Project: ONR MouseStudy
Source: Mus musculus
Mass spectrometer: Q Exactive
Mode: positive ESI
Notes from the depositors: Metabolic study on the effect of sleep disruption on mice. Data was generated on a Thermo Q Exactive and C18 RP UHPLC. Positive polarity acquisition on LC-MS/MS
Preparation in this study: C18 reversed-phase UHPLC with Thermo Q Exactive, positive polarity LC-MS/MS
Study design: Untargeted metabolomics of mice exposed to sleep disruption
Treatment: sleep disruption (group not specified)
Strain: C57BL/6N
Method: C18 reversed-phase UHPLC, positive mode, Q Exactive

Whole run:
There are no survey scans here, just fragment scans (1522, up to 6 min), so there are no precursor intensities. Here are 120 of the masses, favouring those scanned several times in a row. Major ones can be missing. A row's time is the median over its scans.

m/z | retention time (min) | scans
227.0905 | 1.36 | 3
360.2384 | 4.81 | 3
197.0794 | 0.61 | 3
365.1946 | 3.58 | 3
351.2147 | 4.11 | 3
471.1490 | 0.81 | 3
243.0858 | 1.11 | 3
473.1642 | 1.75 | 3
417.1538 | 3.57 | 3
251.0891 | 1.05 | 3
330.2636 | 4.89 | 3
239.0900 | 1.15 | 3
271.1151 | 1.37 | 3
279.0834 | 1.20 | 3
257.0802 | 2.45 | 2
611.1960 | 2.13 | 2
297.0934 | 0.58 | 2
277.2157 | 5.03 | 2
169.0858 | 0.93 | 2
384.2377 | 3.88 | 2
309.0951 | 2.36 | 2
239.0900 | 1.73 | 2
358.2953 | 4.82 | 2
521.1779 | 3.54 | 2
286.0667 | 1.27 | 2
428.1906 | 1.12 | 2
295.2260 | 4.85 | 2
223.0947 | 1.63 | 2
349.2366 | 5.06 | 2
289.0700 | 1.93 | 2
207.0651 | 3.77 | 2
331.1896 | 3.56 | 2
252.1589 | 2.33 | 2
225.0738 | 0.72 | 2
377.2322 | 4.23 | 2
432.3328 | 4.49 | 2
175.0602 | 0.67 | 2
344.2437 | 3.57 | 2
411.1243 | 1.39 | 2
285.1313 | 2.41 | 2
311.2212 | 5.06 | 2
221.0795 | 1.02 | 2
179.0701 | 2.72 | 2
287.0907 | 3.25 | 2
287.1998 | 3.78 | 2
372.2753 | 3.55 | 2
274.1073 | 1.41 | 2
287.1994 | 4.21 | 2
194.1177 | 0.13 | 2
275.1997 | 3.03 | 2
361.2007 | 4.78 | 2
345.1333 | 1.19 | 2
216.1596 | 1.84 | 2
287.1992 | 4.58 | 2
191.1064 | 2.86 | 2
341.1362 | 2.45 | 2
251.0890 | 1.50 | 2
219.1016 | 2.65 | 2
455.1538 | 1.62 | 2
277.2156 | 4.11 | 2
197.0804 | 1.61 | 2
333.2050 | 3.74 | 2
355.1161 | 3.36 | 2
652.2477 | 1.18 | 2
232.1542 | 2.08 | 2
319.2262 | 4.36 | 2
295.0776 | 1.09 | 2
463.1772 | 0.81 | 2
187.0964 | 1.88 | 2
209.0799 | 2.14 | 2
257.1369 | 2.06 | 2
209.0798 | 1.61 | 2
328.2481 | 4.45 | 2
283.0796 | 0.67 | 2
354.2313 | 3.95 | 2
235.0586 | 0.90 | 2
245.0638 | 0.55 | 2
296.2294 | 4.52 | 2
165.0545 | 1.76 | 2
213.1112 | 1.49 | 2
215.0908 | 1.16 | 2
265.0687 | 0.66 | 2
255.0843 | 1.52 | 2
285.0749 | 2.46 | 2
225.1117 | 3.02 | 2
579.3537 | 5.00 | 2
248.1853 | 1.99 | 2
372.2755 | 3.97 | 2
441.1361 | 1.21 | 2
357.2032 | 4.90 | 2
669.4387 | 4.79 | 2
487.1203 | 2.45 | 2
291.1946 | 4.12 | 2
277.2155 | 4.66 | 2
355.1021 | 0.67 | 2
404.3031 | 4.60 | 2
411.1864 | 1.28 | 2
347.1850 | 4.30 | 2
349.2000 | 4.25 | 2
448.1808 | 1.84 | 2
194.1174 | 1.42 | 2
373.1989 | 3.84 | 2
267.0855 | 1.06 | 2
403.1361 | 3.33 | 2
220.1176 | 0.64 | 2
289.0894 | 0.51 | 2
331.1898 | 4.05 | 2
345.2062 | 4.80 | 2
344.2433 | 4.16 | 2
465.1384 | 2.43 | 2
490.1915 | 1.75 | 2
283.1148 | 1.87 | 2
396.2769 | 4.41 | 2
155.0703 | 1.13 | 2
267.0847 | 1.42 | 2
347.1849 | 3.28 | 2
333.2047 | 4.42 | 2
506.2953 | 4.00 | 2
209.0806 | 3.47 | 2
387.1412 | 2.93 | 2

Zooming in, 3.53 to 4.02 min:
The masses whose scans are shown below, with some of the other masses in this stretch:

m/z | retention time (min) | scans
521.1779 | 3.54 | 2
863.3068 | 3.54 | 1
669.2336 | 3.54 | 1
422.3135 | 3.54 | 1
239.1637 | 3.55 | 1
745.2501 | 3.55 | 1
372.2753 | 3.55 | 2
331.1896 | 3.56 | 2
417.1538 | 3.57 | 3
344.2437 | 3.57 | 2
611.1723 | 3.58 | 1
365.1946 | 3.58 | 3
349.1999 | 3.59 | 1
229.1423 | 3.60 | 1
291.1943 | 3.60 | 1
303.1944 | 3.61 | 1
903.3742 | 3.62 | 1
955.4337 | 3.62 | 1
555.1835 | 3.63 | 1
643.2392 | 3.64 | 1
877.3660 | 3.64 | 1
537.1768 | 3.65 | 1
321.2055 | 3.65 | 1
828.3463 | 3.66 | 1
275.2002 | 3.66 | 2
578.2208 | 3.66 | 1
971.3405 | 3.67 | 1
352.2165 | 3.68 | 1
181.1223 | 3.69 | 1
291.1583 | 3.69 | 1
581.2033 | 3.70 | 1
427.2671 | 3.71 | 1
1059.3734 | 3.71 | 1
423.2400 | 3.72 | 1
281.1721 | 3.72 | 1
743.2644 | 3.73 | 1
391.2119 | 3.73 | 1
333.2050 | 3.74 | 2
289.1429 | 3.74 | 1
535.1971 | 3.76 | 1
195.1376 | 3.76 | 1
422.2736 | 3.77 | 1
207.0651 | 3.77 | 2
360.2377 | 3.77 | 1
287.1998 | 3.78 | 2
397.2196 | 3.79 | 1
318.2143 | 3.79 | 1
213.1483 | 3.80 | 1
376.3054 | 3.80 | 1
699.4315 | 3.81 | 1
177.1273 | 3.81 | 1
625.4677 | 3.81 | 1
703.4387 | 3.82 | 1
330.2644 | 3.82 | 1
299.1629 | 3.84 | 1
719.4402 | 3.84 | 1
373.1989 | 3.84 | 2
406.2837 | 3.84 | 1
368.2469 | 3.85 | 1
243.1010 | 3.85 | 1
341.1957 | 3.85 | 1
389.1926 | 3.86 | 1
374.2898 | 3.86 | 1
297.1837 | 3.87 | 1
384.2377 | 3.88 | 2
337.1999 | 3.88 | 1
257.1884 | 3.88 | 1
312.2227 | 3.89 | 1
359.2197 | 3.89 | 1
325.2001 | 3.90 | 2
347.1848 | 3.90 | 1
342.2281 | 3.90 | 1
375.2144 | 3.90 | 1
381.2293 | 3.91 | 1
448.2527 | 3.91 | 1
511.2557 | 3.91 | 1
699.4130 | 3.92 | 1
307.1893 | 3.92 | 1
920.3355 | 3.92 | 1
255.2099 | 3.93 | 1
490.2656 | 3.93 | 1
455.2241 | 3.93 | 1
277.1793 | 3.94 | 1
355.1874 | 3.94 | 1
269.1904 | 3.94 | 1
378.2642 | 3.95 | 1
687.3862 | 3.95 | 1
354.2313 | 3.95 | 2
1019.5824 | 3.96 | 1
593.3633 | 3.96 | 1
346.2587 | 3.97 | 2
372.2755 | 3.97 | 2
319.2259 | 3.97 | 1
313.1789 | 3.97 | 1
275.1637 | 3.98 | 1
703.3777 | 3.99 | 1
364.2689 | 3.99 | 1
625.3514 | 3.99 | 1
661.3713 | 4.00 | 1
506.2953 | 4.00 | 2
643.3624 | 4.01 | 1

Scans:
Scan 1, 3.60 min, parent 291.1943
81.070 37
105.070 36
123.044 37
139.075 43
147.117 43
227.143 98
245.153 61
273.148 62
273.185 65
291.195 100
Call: The ion is C18H27O3+.
Annotated peaks: 81.070 C6H9+; 105.070 C8H9+; 123.044 C7H7O2+; 139.075 C8H11O2+; 147.117 C11H15+; 227.143 C16H19O+; 245.153 C16H21O2+ (loss of C2H6O); 273.185 C18H25O2+ (loss of H2O); 291.195 C18H27O3+ (precursor)

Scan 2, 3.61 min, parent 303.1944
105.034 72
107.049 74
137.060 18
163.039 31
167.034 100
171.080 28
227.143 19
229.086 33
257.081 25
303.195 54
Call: Ion C19H27O3+, likely [M+H]+ of C19H26O3; structure open. A better scan would help confirm this.
Annotated peaks: 105.034 C7H5O+; 107.049 C7H7O+; 137.060 C8H9O2+; 163.039 C9H7O3+; 171.080 C12H11O+; 227.143 C16H19O+ (loss of C3H8O2); 303.195 C19H27O3+ (precursor)
Chance of each structure for C19H26O3 [M+H]+: 39% formestane, CC12CCC3C(CCC4=C(O)C(=O)CCC43C)C1CCC2=O; 3% 9alpha-hydroxy-androst-4-ene-3,17-dione, CC12CCC3(O)C(CCC4=CC(=O)CCC43C)C1CCC2=O; 58% something else

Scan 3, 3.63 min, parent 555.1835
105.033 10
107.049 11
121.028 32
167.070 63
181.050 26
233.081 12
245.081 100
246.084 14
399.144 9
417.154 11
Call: Ion C29H31O11+, likely [M+H]+ of C29H30O11; structure open.
Annotated peaks: 105.033 C7H5O+; 107.049 C7H7O+; 121.028 C7H5O2+; 167.070 C9H11O3+; 181.050 C9H9O4+; 233.081 C13H13O4+; 245.081 C14H13O4+; 399.144 C22H23O7+; 417.154 C22H25O8+

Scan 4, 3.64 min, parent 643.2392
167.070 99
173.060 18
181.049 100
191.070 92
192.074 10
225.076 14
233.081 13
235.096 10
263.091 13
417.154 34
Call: Ion C33H39O13+, likely [M+H]+ of C33H38O13; structure open. Class: Furanoid lignans.
Annotated peaks: 167.070 C9H11O3+; 173.060 C11H9O2+; 181.049 C9H9O4+; 191.070 C11H11O3+; 225.076 C11H13O5+; 233.081 C13H13O4+; 235.096 C13H15O4+; 263.091 C14H15O5+; 417.154 C22H25O8+

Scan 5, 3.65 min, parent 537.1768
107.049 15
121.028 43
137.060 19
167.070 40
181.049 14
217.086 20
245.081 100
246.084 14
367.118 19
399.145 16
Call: Elutes with scan 3, and the two masses fit one molecule, C29H30O11, as [M+H]+ there and [M+H-H2O]+ here. That would make the ion C29H29O10+.
Annotated peaks: 107.049 C7H7O+; 121.028 C7H5O2+; 137.060 C8H9O2+; 167.070 C9H11O3+; 181.049 C9H9O4+; 217.086 C13H13O3+; 245.081 C14H13O4+; 367.118 C21H19O6+; 399.145 C22H23O7+

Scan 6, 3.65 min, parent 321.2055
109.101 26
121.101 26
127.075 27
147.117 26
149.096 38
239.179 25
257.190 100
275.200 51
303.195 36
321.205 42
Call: Ion C19H29O4+, likely [M+H]+ of C19H28O4; structure open.
Annotated peaks: 109.101 C8H13+; 121.101 C9H13+; 127.075 C7H11O2+; 147.117 C11H15+; 149.096 C10H13O+; 239.179 C18H23+; 257.190 C18H25O+ (loss of CH2O2 + H2O); 275.200 C18H27O2+ (loss of CH2O2); 303.195 C19H27O3+ (loss of H2O); 321.205 C19H29O4+ (precursor)

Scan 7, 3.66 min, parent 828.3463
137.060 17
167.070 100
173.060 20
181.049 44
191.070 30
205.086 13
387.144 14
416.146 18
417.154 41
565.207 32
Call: Ion C42H54NO16+, likely [M+NH4]+ of C42H50O16; structure open.
Annotated peaks: 137.060 C8H9O2+; 167.070 C9H11O3+; 173.060 C11H9O2+; 181.049 C9H9O4+; 191.070 C11H11O3+; 205.086 C12H13O3+; 387.144 C21H23O7+; 416.146 C22H24O8+•; 417.154 C22H25O8+; 565.207 C31H33O10+
Chance of each structure for C42H50O16 [M+NH4]+: 20% COc1cc(C(O)C(CO)Oc2ccc(C(O)C(CO)Oc3c(OC)cc(C4OCC5C(c6cc(OC)c(O)c(OC)c6)OCC45)cc3OC)cc2OC)ccc1O; 7% COc1cc(C(O)C(CO)Oc2c(OC)cc(C3OCC4C(c5cc(OC)c(OC(CO)C(O)c6ccc(O)c(OC)c6)c(OC)c5)OCC34)cc2OC)ccc1O; 3% Phyllostadimer A, COc1cc(C(O)C2COC(c3cc(OC)c(O)c(OC)c3)C(C3COC(C(O)c4ccc(O)c(OC)c4)COC3c3cc(OC)c(O)c(OC)c3)CO2)ccc1O; 70% something else

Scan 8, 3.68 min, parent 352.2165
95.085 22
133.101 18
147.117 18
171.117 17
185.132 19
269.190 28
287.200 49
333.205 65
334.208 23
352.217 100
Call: Small ions: 171.117 C13H15+, 147.117 C11H15+, 133.101 C10H13+, 95.085 C7H11+. No formula scored well. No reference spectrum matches.

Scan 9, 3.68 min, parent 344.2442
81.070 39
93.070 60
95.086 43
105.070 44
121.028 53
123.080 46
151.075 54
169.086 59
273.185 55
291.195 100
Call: A weak lead: FA 18:3;O3, C18H30O5, [M+NH4]+.
Annotated peaks: 81.070 C6H9+; 93.070 C7H9+; 95.086 C7H11+; 105.070 C8H9+; 121.028 C7H5O2+; 123.080 C8H11O+; 151.075 C9H11O2+; 169.086 C9H13O3+; 273.185 C18H25O2+; 291.195 C18H27O3+ (loss of 2 H2O + NH3)

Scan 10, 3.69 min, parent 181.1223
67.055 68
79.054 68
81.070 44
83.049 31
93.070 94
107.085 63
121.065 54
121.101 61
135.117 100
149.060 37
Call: The ion is C11H17O2+.
Annotated peaks: 67.055 C5H7+; 79.054 C6H7+; 81.070 C6H9+; 83.049 C5H7O+ (loss of C6H10O); 93.070 C7H9+ (loss of C4H8O2); 107.085 C8H11+ (loss of C3H6O2); 121.065 C8H9O+ (loss of C3H8O); 121.101 C9H13+ (loss of C2H4O2); 135.117 C10H15+ (loss of CH2O2)

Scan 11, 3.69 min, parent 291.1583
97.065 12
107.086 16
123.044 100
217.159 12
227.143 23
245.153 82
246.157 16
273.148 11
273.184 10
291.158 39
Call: The ion is C17H23O4+.
Annotated peaks: 97.065 C6H9O+; 107.086 C8H11+; 123.044 C7H7O2+; 217.159 C15H21O+ (loss of C2H2O3); 227.143 C16H19O+ (loss of CH2O2 + H2O); 245.153 C16H21O2+ (loss of CH2O2); 273.148 C17H21O3+ (loss of H2O); 291.158 C17H23O4+ (precursor)

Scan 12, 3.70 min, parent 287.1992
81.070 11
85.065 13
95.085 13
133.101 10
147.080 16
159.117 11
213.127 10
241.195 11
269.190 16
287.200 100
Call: The ion is C19H27O2+.
Annotated peaks: 81.070 C6H9+; 85.065 C5H9O+; 95.085 C7H11+; 133.101 C10H13+; 147.080 C10H11O+; 159.117 C12H15+; 213.127 C15H17O+ (loss of C4H10O); 241.195 C18H25+ (loss of CH2O2); 269.190 C19H25O+ (loss of H2O); 287.200 C19H27O2+ (precursor)

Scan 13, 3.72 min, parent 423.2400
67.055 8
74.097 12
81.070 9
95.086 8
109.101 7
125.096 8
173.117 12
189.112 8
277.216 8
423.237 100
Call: Small ions: 109.101 C8H13+, 95.086 C7H11+, 81.070 C6H9+, 74.097 C4H12N+, 67.055 C5H7+. No formula scored well. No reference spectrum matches.

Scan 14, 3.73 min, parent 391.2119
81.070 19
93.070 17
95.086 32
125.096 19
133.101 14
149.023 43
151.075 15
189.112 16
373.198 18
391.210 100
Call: Tentative composition C22H31O6+.
Annotated peaks: 81.070 C6H9+; 93.070 C7H9+; 95.086 C7H11+; 125.096 C8H13O+; 133.101 C10H13+; 149.023 C8H5O3+; 151.075 C9H11O2+; 189.112 C9H17O4+; 391.210 C22H31O6+ (precursor)

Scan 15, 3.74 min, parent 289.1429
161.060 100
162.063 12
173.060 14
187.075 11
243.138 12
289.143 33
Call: The ion is C17H21O4+. Class: Prenol lipids.
Annotated peaks: 161.060 C10H9O2+; 173.060 C11H9O2+; 187.075 C12H11O2+; 243.138 C16H19O2+ (loss of CH2O2); 289.143 C17H21O4+ (precursor)

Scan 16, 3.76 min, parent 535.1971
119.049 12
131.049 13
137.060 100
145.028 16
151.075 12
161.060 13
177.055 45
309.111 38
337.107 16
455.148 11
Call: Ion C30H31O9+, likely [M+H]+ of C30H30O9; structure open.
Annotated peaks: 119.049 C8H7O+; 131.049 C9H7O+; 137.060 C8H9O2+; 145.028 C9H5O2+; 151.075 C9H11O2+; 161.060 C10H9O2+; 177.055 C10H9O3+; 309.111 C19H17O4+; 337.107 C20H17O5+; 455.148 C28H23O6+
Chance of each structure for C30H30O9 [M+H]+: 17% COC(=O)C=Cc1ccc(OC(CO)C(Oc2ccc(C=CC(=O)OC)cc2)c2ccc(O)c(OC)c2)cc1; 83% something else

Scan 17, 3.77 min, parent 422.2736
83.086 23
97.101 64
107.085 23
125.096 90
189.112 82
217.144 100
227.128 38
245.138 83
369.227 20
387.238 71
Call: Tentative composition C20H40NO8+.
Annotated peaks: 83.086 C6H11+; 97.101 C7H13+; 107.085 C8H11+; 125.096 C8H13O+; 189.112 C9H17O4+; 217.144 C11H21O4+; 227.128 C12H19O4+; 245.138 C12H21O5+; 369.227 C20H33O6+ (loss of 2 H2O + NH3); 387.238 C20H35O7+ (loss of H2O + NH3)

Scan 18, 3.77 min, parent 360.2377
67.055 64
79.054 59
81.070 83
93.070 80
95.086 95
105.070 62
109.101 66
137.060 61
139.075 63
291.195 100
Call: Ion C18H34NO6+, likely [M+NH4]+ of C18H30O6; structure open. A better scan would help confirm this.
Annotated peaks: 67.055 C5H7+; 79.054 C6H7+; 81.070 C6H9+; 93.070 C7H9+; 95.086 C7H11+; 105.070 C8H9+; 109.101 C8H13+; 137.060 C8H9O2+; 139.075 C8H11O2+

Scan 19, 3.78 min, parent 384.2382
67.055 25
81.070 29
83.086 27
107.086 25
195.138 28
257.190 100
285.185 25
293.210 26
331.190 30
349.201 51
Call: Tentative composition C20H34NO6+.
Annotated peaks: 67.055 C5H7+; 81.070 C6H9+; 83.086 C6H11+; 107.086 C8H11+; 195.138 C12H19O2+; 257.190 C18H25O+; 285.185 C19H25O2+; 293.210 C18H29O3+ (loss of C2H5NO3); 331.190 C20H27O4+ (loss of 2 H2O + NH3); 349.201 C20H29O5+ (loss of H2O + NH3)

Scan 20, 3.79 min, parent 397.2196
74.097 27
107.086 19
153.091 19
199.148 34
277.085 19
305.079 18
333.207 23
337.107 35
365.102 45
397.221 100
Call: Small ions: 107.086 C8H11+, 74.097 C4H12N+. No formula scored well. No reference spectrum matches.

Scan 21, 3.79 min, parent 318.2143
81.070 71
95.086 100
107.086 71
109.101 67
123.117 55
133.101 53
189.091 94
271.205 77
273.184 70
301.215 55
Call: Small ions: 133.101 C10H13+, 123.117 C9H15+, 109.101 C8H13+, 107.086 C8H11+, 95.086 C7H11+, 81.070 C6H9+. No formula scored well. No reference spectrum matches.

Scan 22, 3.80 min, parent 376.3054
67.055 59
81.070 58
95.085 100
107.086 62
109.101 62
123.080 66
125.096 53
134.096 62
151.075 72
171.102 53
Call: Tentative composition C20H42NO5+. A better scan would help confirm this.
Annotated peaks: 67.055 C5H7+; 81.070 C6H9+; 95.085 C7H11+; 107.086 C8H11+; 109.101 C8H13+; 123.080 C8H11O+; 125.096 C8H13O+; 151.075 C9H11O2+; 171.102 C9H15O3+

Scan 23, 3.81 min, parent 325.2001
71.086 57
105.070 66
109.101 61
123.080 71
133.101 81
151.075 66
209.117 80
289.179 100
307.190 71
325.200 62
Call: A weak lead: FA 18:4;O3, C18H28O5, [M+H]+.
Annotated peaks: 71.086 C5H11+; 105.070 C8H9+; 109.101 C8H13+; 123.080 C8H11O+; 133.101 C10H13+; 151.075 C9H11O2+; 209.117 C12H17O3+; 289.179 C18H25O3+ (loss of 2 H2O); 307.190 C18H27O4+ (loss of H2O); 325.200 C18H29O5+ (precursor)

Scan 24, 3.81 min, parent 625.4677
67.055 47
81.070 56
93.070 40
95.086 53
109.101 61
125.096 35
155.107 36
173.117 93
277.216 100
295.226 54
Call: Tentative formulas, best first: C36H65O8+, score 0.65. Top candidate: [M+H]+ of C36H64O8. Assuming C36H65O8+: assigned product ions: 295.226 C18H31O3+, 277.216 C18H29O2+, 173.117 C9H17O3+, 155.107 C9H15O2+, 125.096 C8H13O+, 109.101 C8H13+, 95.086 C7H11+, 93.070 C7H9+, 81.070 C6H9+, 67.055 C5H7+. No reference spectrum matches.

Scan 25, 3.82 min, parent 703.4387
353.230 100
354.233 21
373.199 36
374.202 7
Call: Tentative formulas, best first: C38H64NaO10+, score 0.15. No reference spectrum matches.

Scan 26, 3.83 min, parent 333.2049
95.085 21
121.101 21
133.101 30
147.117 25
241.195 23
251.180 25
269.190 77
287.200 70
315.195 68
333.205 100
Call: The ion is C20H29O4+. Class: Prenol lipids.
Annotated peaks: 95.085 C7H11+; 121.101 C9H13+; 133.101 C10H13+; 147.117 C11H15+; 241.195 C18H25+ (loss of C2H4O4); 251.180 C19H23+; 269.190 C19H25O+ (loss of CH2O2 + H2O); 287.200 C19H27O2+ (loss of CH2O2); 315.195 C20H27O3+ (loss of H2O); 333.205 C20H29O4+ (precursor)

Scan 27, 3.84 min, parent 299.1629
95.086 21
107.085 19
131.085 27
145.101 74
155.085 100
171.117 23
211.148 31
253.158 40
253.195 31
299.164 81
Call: The ion is C19H23O3+.
Annotated peaks: 95.086 C7H11+; 107.085 C8H11+; 131.085 C10H11+; 145.101 C11H13+; 155.085 C12H11+; 171.117 C13H15+; 211.148 C16H19+ (loss of C3H4O3); 253.158 C18H21O+ (loss of CH2O2); 299.164 C19H23O3+ (precursor)
Chance of each structure for C19H22O3 [M+H]+: 7% CC(=O)c1ccc2c(c1)C1C(=O)OCC3(C)CCCC2(C)C13; 4% CC(C)c1ccc2c(c1)C(=O)CC1C3(C)CCCC21OC3=O; 89% something else

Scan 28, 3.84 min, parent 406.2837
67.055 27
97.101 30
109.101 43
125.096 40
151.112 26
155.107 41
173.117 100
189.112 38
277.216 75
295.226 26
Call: Small ions: 109.101 C8H13+, 97.101 C7H13+, 67.055 C5H7+. No formula scored well. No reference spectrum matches.

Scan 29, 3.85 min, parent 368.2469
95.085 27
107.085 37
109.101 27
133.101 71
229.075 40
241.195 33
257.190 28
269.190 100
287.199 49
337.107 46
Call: Small ions: 133.101 C10H13+, 109.101 C8H13+, 107.085 C8H11+, 95.085 C7H11+. No formula scored well. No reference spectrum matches.

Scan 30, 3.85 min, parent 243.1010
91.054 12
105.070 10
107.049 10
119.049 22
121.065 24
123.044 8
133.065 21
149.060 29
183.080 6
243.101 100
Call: The ion is C15H15O3+. Class: Stilbenes.
Annotated peaks: 91.054 C7H7+; 105.070 C8H9+; 107.049 C7H7O+; 119.049 C8H7O+; 121.065 C8H9O+; 123.044 C7H7O2+; 133.065 C9H9O+; 149.060 C9H9O2+ (loss of C6H6O); 183.080 C13H11O+ (loss of C2H4O2); 243.101 C15H15O3+ (precursor)

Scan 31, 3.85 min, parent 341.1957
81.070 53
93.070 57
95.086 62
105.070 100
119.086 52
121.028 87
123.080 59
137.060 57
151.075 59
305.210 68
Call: Tentative composition C18H29O6+.
Annotated peaks: 81.070 C6H9+; 93.070 C7H9+; 95.086 C7H11+; 105.070 C8H9+; 119.086 C9H11+; 121.028 C7H5O2+; 123.080 C8H11O+; 137.060 C8H9O2+; 151.075 C9H11O2+

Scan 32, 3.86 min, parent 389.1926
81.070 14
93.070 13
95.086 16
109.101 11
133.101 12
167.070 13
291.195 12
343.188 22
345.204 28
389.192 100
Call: Tentative composition C20H30NaO6+.
Annotated peaks: 81.070 C6H9+; 93.070 C7H9+; 95.086 C7H11+; 109.101 C8H13+; 133.101 C10H13+; 167.070 C9H11O3+; 291.195 C18H27O3+ (loss of C2H3NaO3); 343.188 C19H28NaO4+ (loss of CH2O2); 345.204 C19H30NaO4+ (loss of CO2); 389.192 C20H30NaO6+ (precursor)

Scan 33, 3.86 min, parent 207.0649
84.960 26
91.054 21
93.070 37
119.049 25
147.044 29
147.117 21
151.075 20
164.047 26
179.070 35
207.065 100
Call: The ion is C11H11O4+.
Annotated peaks: 91.054 C7H7+; 93.070 C7H9+; 119.049 C8H7O+ (loss of C3H4O3); 147.044 C9H7O2+ (loss of C2H4O2); 151.075 C9H11O2+ (loss of C2O2); 164.047 C9H8O3+•; 179.070 C10H11O3+ (loss of CO); 207.065 C11H11O4+ (precursor)

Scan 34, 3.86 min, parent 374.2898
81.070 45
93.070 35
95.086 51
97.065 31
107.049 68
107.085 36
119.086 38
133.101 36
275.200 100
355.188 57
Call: Tentative composition C20H40NO5+.
Annotated peaks: 81.070 C6H9+; 93.070 C7H9+; 95.086 C7H11+; 97.065 C6H9O+; 107.049 C7H7O+; 107.085 C8H11+; 119.086 C9H11+; 133.101 C10H13+; 275.200 C18H27O2+
Chance of each structure for C20H36O5 [M+NH4]+: 10% PGF1alpha (LMFA03010137), CCCCCC(O)C=CC1C(O)CC(O)C1CCCCCCC(=O)O; 90% something else

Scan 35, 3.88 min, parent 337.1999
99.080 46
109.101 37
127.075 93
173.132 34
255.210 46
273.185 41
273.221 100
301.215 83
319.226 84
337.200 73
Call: The ion is C19H29O5+. This ion alone may not settle the call.
Annotated peaks: 99.080 C6H11O+; 109.101 C8H13+; 127.075 C7H11O2+; 173.132 C13H17+; 273.185 C18H25O2+ (loss of CH2O2 + H2O); 337.200 C19H29O5+ (precursor)

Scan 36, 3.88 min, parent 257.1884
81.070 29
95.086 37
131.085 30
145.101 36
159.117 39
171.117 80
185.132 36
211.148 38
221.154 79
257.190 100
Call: The ion is C18H25O+. A better scan would help confirm this.
Annotated peaks: 81.070 C6H9+; 95.086 C7H11+; 131.085 C10H11+; 145.101 C11H13+; 159.117 C12H15+ (loss of C6H10O); 171.117 C13H15+ (loss of C5H10O); 185.132 C14H17+ (loss of C4H8O); 211.148 C16H19+ (loss of C2H6O); 257.190 C18H25O+ (precursor)

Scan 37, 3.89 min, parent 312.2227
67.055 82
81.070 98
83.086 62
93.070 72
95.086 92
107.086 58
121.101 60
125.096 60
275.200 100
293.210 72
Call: Tentative composition C18H31O4+. What was isolated is the M+1 isotope of that ion.

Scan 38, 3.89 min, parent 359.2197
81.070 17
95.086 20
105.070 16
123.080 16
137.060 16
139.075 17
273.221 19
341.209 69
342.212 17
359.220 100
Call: Tentative composition C20H32NaO4+. A better scan would help confirm this.
Annotated peaks: 81.070 C6H9+; 95.086 C7H11+; 105.070 C8H9+; 123.080 C8H11O+; 137.060 C8H9O2+; 139.075 C8H11O2+; 273.221 C19H29O+ (loss of CH3NaO3); 341.209 C20H30NaO3+ (loss of H2O); 359.220 C20H32NaO4+ (precursor)

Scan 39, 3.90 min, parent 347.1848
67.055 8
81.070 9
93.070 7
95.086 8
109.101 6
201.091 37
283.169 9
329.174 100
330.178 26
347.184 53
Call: The ion is C20H27O5+. Class: Prenol lipids.
Annotated peaks: 67.055 C5H7+; 81.070 C6H9+; 93.070 C7H9+; 95.086 C7H11+; 109.101 C8H13+; 201.091 C13H13O2+; 283.169 C19H23O2+ (loss of CH2O2 + H2O); 329.174 C20H25O4+ (loss of H2O); 347.184 C20H27O5+ (precursor)

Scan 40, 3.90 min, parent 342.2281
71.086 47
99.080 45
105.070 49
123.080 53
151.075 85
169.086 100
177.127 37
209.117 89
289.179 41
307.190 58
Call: Ion C18H32NO5+, likely [M+NH4]+ of C18H28O5; structure open.
Annotated peaks: 71.086 C5H11+; 99.080 C6H11O+; 105.070 C8H9+; 123.080 C8H11O+; 151.075 C9H11O2+; 169.086 C9H13O3+; 177.127 C12H17O+; 209.117 C12H17O3+; 289.179 C18H25O3+ (loss of 2 H2O + NH3); 307.190 C18H27O4+ (loss of H2O + NH3)

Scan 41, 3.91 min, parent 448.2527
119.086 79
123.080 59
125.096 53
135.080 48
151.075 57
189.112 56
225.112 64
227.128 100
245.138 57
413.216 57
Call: Ion C21H38NO9+, likely [M+NH4]+ of C21H34O9; structure open. A better scan would help confirm this.
Annotated peaks: 119.086 C9H11+; 123.080 C8H11O+; 125.096 C8H13O+; 135.080 C9H11O+; 151.075 C9H11O2+; 189.112 C9H17O4+; 225.112 C12H17O4+; 227.128 C12H19O4+; 245.138 C12H21O5+; 413.216 C21H33O8+ (loss of H2O + NH3)

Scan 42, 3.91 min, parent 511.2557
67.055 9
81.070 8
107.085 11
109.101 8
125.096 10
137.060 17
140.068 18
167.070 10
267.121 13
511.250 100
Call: Small ions: 109.101 C8H13+, 107.085 C8H11+, 81.070 C6H9+, 67.055 C5H7+. No formula scored well. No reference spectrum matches.

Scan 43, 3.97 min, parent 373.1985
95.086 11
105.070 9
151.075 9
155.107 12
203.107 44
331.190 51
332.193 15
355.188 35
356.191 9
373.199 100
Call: Ion C20H30NaO5+, likely [M+Na]+ of C20H30O5; structure open.
Annotated peaks: 95.086 C7H11+; 105.070 C8H9+; 151.075 C9H11O2+; 155.107 C9H15O2+; 203.107 C13H15O2+; 331.190 C20H27O4+; 355.188 C20H28NaO4+ (loss of H2O); 373.199 C20H30NaO5+ (precursor)

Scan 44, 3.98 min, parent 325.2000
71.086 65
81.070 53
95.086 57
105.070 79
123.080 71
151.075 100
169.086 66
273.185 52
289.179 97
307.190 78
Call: The ion is C18H29O5+.
Annotated peaks: 71.086 C5H11+; 81.070 C6H9+; 95.086 C7H11+; 105.070 C8H9+; 123.080 C8H11O+; 151.075 C9H11O2+; 169.086 C9H13O3+; 289.179 C18H25O3+ (loss of 2 H2O); 307.190 C18H27O4+ (loss of H2O)

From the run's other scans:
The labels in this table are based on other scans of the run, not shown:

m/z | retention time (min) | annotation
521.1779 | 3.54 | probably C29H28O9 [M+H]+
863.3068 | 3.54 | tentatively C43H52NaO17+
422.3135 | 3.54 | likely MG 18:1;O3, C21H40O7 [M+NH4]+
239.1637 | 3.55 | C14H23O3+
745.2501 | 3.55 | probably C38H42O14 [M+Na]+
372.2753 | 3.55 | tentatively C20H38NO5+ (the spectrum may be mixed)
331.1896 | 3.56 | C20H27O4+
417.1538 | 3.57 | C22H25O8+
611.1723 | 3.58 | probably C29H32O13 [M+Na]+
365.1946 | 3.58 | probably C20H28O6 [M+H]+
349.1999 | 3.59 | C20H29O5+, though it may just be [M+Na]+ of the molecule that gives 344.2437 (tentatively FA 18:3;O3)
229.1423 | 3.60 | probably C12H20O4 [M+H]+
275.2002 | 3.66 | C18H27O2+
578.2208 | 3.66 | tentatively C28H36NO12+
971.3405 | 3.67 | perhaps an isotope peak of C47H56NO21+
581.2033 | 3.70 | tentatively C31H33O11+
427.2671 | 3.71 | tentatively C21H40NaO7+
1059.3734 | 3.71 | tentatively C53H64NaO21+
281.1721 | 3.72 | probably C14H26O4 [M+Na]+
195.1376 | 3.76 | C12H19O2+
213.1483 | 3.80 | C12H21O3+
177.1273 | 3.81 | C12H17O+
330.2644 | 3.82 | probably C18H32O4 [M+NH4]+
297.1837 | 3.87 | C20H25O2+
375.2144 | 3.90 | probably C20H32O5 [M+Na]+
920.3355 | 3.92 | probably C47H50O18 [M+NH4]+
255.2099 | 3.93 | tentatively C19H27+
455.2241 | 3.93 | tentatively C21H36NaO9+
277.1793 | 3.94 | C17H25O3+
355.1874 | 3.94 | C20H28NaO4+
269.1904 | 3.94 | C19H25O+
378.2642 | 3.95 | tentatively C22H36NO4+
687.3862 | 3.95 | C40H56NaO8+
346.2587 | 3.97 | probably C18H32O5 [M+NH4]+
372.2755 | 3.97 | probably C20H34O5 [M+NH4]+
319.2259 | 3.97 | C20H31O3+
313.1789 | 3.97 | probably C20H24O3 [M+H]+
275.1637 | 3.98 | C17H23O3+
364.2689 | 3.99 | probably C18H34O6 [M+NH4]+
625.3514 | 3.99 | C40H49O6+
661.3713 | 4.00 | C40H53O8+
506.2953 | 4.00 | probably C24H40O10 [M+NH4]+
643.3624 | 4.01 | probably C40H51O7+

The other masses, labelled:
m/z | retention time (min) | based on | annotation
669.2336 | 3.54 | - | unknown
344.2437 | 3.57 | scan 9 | tentatively FA 18:3;O3, C18H30O5 [M+NH4]+
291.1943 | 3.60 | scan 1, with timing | probably [M+H-2H2O]+ of the molecule that gives 344.2437 (tentatively FA 18:3;O3)
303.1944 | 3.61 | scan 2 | probably C19H26O3 [M+H]+
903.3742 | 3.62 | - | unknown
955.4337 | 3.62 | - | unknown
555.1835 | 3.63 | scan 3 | probably C29H30O11 [M+H]+
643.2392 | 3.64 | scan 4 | probably C33H38O13 [M+H]+
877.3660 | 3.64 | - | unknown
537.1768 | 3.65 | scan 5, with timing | probably [M+H-H2O]+ of the molecule that gives 555.1835 (C29H30O11)
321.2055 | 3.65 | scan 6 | probably C19H28O4 [M+H]+
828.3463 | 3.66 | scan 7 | probably C42H50O16 [M+NH4]+
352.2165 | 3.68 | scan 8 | unknown
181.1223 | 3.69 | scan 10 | C11H17O2+
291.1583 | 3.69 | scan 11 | C17H23O4+
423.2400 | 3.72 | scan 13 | unknown
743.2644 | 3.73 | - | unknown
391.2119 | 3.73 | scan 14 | tentatively C22H31O6+
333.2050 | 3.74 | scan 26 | C20H29O4+
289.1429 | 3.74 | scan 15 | C17H21O4+
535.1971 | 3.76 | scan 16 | probably C30H30O9 [M+H]+
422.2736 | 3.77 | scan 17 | tentatively C20H40NO8+
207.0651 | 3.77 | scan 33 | C11H11O4+
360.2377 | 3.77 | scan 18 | probably C18H30O6 [M+NH4]+
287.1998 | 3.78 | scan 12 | C19H27O2+
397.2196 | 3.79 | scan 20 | unknown
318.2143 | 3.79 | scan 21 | unknown
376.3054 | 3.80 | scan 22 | tentatively C20H42NO5+
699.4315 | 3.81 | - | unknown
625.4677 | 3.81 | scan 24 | unknown
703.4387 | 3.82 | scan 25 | unknown
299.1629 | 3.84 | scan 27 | C19H23O3+
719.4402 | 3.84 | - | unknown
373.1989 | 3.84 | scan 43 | probably C20H30O5 [M+Na]+
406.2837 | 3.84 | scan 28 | unknown
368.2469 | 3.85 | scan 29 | unknown
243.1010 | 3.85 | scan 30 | C15H15O3+
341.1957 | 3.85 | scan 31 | tentatively C18H29O6+
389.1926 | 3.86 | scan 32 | tentatively C20H30NaO6+
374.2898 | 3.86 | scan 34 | tentatively C20H40NO5+
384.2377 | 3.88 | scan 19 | tentatively C20H34NO6+
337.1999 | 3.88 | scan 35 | probably C19H29O5+
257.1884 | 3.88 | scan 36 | probably C18H25O+
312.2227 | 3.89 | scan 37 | perhaps an isotope peak of C18H31O4+
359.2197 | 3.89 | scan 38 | tentatively C20H32NaO4+
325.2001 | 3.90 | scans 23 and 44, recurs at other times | tentatively FA 18:4;O3, C18H28O5 [M+H]+ (perhaps background, or a peak's tail)
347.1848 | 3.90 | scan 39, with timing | C20H27O5+, though it may just be [M+Na]+ of the molecule that gives 342.2281 (C18H28O5)
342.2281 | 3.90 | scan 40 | probably C18H28O5 [M+NH4]+
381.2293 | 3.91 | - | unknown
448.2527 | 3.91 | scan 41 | probably C21H34O9 [M+NH4]+
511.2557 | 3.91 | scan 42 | unknown
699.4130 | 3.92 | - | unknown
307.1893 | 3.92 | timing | probably [M+H-H2O]+ of the molecule that gives 342.2281 (C18H28O5)
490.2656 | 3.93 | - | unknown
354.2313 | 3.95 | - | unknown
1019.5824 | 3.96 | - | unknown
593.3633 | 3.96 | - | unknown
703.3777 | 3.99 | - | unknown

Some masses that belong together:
- At 3.57 min, 2 masses probably come from one molecule, tentatively FA 18:3;O3 (C18H30O5): 344.2437 [M+NH4]+ and 291.1943 [M+H-2H2O]+.
- At 3.63 min, 2 masses probably come from one molecule, C29H30O11: 555.1835 [M+H]+ and 537.1768 [M+H-H2O]+.
- At 3.90 min, 2 masses probably come from one molecule, C18H28O5: 342.2281 [M+NH4]+ and 307.1893 [M+H-H2O]+.